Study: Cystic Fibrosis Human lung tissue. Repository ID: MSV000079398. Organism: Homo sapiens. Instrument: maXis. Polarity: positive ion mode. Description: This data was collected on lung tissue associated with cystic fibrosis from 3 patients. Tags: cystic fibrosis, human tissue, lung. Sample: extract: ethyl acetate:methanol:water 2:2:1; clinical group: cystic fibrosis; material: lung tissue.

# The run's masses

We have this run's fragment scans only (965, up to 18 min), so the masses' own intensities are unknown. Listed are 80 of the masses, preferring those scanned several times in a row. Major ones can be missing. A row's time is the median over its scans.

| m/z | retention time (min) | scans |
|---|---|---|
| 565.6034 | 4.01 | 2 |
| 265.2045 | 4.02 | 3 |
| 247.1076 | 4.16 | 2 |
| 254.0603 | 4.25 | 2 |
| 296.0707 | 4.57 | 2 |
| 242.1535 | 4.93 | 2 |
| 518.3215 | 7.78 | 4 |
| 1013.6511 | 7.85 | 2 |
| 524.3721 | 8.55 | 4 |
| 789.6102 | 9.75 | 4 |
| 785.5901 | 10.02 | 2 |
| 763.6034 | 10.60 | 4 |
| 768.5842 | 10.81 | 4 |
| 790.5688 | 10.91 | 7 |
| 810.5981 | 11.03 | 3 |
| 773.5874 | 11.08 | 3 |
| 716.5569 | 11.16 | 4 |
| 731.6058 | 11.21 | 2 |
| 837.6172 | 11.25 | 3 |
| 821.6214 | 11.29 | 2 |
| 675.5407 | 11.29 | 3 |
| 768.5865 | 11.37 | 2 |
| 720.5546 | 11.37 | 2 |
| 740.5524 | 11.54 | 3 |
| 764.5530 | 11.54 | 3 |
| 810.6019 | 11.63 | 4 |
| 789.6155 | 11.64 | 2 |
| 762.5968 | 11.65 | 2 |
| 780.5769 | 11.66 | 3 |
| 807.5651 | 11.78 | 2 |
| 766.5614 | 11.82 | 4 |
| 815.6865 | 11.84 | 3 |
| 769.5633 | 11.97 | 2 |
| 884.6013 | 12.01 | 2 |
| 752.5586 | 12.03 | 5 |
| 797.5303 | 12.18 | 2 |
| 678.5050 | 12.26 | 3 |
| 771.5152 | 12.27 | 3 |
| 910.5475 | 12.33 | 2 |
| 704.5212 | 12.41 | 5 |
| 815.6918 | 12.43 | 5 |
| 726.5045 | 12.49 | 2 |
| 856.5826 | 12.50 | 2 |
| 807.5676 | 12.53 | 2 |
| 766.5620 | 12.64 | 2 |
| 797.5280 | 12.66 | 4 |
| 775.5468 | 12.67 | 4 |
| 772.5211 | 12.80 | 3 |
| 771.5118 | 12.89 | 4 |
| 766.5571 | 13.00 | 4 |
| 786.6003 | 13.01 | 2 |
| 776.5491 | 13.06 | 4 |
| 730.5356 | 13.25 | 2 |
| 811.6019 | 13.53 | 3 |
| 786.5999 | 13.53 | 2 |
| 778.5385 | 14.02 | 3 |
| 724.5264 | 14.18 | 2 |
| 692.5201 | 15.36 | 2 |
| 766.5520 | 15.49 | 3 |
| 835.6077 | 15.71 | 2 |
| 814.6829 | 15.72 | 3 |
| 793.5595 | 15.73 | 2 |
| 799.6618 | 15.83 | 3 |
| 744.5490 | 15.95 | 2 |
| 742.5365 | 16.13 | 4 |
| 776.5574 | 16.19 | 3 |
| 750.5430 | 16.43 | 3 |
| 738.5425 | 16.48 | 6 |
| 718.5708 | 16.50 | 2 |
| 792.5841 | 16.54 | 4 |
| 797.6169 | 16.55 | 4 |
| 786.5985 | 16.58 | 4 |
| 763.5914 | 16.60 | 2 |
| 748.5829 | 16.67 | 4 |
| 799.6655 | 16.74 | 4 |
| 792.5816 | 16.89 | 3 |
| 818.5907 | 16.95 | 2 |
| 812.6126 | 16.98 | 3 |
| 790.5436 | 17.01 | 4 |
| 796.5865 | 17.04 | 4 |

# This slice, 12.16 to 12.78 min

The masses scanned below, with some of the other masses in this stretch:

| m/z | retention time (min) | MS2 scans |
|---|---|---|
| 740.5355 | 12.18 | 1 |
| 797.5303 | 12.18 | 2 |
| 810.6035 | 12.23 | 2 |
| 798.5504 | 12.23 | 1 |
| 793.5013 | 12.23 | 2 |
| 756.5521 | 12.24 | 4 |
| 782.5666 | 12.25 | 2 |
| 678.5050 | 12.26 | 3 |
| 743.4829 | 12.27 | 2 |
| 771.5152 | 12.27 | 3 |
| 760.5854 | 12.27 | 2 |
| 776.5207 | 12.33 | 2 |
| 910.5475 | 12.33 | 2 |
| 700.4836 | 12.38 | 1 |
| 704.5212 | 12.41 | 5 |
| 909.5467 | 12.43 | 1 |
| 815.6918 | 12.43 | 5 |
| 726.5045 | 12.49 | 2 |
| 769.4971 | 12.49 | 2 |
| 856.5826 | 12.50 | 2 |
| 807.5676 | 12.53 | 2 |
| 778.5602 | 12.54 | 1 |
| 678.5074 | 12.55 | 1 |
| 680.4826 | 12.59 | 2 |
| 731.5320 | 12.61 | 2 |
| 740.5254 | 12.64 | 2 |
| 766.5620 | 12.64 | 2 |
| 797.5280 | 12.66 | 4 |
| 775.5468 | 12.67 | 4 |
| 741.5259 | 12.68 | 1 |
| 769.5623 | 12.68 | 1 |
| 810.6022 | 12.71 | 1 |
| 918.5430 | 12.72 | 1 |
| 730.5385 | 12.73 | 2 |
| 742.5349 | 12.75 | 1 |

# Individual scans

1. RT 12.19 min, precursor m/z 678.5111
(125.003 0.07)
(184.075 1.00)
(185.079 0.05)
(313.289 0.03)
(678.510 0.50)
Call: phosphatidylcholine; PC 28:0; C36H72NO8P; [M+H]+.

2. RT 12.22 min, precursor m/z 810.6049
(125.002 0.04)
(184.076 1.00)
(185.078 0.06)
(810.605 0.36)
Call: Level 3: PC 38:4 | C46H84NO8P | [M+H]+. Only the total of carbons and double bonds is known.

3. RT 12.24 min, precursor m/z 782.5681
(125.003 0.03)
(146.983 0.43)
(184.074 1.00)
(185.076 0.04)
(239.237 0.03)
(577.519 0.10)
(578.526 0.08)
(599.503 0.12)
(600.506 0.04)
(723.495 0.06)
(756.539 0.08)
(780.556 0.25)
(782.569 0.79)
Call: The ion is C42H82NNaO8P+.
Peaks:
- 723.495: C39H73NaO8P+ loss of C3H9N
- 782.569: C42H82NNaO8P+ precursor

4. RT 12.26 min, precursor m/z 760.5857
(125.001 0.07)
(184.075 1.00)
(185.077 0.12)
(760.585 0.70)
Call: Likely formula C42H82NO8P ([M+H]+, ion C42H83NO8P+). Likely class: Glycerophospholipids.

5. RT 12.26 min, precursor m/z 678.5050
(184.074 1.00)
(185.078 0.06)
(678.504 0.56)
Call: Likely formula C36H72NO8P ([M+H]+, ion C36H73NO8P+). Likely class: Glycerophospholipids.

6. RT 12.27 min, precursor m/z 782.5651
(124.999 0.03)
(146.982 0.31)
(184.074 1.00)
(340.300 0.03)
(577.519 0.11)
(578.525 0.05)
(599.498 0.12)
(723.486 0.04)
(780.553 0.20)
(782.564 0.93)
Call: The ion is C42H82NNaO8P+.

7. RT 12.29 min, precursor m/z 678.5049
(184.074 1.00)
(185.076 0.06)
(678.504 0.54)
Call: Level 3: PC 28:0 | C36H72NO8P | [M+H]+.

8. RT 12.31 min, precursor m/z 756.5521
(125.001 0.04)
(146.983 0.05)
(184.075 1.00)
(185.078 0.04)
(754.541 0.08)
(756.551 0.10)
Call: Likely formula C42H78NO8P ([M+H]+, ion C42H79NO8P+). Likely class: Glycerophospholipids.

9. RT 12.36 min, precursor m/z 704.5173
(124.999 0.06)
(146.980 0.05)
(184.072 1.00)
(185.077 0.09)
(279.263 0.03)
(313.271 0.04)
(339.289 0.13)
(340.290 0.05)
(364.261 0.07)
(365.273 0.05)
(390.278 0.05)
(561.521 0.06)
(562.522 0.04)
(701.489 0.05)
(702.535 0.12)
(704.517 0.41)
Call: Likely formula C38H74NO8P ([M+H]+, ion C38H75NO8P+). Likely class: Glycerophospholipids.
Peaks:
- 313.271: C19H37O3+
- 339.289: C21H39O3+
- 390.278: C20H41NO4P+
- 562.522: C36H68NO3+
- 704.517: C38H75NO8P+ precursor

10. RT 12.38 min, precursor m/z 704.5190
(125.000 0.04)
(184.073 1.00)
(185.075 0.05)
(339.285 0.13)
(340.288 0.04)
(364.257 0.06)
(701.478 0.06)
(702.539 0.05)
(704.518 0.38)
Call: Fragments are those of a phosphatidylcholine. Mass fits PC 30:1, C38H74NO8P, as [M+H]+.
Peaks:
- 339.285: C21H39O3+
- 364.257: C18H39NO4P+
- 704.518: C38H75NO8P+ precursor

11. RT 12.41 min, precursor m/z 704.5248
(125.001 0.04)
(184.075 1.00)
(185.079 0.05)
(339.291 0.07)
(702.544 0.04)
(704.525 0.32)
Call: Likely formula C38H74NO8P ([M+H]+, ion C38H75NO8P+). Likely class: Glycerophospholipids.
Peaks:
- 339.291: C21H39O3+
- 704.525: C38H75NO8P+ precursor

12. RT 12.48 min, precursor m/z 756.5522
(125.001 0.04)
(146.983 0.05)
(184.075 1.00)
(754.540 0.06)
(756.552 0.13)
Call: Likely formula C42H78NO8P ([M+H]+, ion C42H79NO8P+). Likely class: Glycerophospholipids.

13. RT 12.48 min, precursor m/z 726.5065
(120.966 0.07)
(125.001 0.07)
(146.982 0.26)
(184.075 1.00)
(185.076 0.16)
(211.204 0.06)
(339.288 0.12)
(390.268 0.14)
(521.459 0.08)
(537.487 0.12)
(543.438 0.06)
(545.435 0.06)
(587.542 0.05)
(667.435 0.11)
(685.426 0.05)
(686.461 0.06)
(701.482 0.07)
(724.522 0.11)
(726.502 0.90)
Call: Lipid PC 32:4 (C40H72NO8P, [M+H]+); chains and positions are not fixed.
Peaks:
- 211.204: C14H27O+
- 339.288: C21H39O3+
- 521.459: C33H61O4+
- 537.487: C34H65O4+
- 587.542: C39H71O3+
- 667.435: C37H64O8P+ loss of C3H9N
- 726.502: C40H73NO8P+ precursor

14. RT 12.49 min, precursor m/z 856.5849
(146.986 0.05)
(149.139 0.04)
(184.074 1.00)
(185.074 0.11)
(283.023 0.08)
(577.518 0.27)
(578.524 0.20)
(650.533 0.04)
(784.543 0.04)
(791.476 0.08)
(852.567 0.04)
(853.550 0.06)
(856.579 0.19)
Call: Likely formula C50H82NO8P ([M+H]+, ion C50H83NO8P+). Likely class: Glycerophospholipids.

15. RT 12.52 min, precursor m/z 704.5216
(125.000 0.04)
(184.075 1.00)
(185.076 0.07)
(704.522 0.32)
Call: PC 30:1, C38H74NO8P, [M+H]+; phosphatidylcholine by its class-specific fragments.

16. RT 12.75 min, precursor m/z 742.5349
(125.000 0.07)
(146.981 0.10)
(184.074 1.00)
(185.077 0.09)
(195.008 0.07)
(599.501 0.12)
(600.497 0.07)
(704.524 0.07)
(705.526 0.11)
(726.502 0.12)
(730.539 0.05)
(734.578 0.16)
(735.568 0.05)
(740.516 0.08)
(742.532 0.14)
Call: Likely formula C41H76NO8P ([M+H]+, ion C41H77NO8P+).
Peaks:
- 704.524: C38H75NO8P+ loss of C3H2
- 726.502: C40H73NO8P+ loss of CH4
- 742.532: C41H77NO8P+ precursor

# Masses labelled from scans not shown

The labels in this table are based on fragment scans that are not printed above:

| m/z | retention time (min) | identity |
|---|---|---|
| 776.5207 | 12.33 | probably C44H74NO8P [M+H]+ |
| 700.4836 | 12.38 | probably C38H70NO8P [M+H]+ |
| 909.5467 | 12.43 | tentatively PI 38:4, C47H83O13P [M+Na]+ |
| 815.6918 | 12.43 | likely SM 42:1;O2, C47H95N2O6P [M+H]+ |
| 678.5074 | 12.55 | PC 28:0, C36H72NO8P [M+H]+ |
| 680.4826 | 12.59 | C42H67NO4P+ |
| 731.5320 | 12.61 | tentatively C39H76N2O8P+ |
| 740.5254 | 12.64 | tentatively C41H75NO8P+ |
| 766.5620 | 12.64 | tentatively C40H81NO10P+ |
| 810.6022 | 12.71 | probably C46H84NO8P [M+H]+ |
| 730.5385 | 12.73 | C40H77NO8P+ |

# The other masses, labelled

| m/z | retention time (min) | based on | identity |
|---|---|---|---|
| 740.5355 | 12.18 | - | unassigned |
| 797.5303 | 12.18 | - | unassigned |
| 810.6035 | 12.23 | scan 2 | PC 38:4, C46H84NO8P [M+H]+ |
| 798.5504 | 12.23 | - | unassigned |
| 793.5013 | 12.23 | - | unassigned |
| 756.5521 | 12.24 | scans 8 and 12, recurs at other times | probably C42H78NO8P [M+H]+ (perhaps background, or a peak's tail) |
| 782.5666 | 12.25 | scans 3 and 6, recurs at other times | C42H82NNaO8P+ (perhaps background, or a peak's tail) |
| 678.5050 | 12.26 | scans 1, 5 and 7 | PC 28:0, C36H72NO8P [M+H]+ |
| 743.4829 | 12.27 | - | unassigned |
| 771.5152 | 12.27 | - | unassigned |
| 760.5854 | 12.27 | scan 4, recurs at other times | probably C42H82NO8P [M+H]+ (perhaps background, or a peak's tail) |
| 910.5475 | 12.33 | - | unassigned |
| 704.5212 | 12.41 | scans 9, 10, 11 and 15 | PC 30:1, C38H74NO8P [M+H]+ |
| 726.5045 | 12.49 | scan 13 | PC 32:4, C40H72NO8P [M+H]+ |
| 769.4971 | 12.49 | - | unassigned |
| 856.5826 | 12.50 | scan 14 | probably C50H82NO8P [M+H]+ |
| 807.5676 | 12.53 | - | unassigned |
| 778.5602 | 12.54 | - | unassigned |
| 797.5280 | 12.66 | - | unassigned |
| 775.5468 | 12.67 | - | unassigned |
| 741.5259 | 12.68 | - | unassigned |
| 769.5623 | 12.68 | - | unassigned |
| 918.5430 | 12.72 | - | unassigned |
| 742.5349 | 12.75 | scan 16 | probably C41H76NO8P [M+H]+ |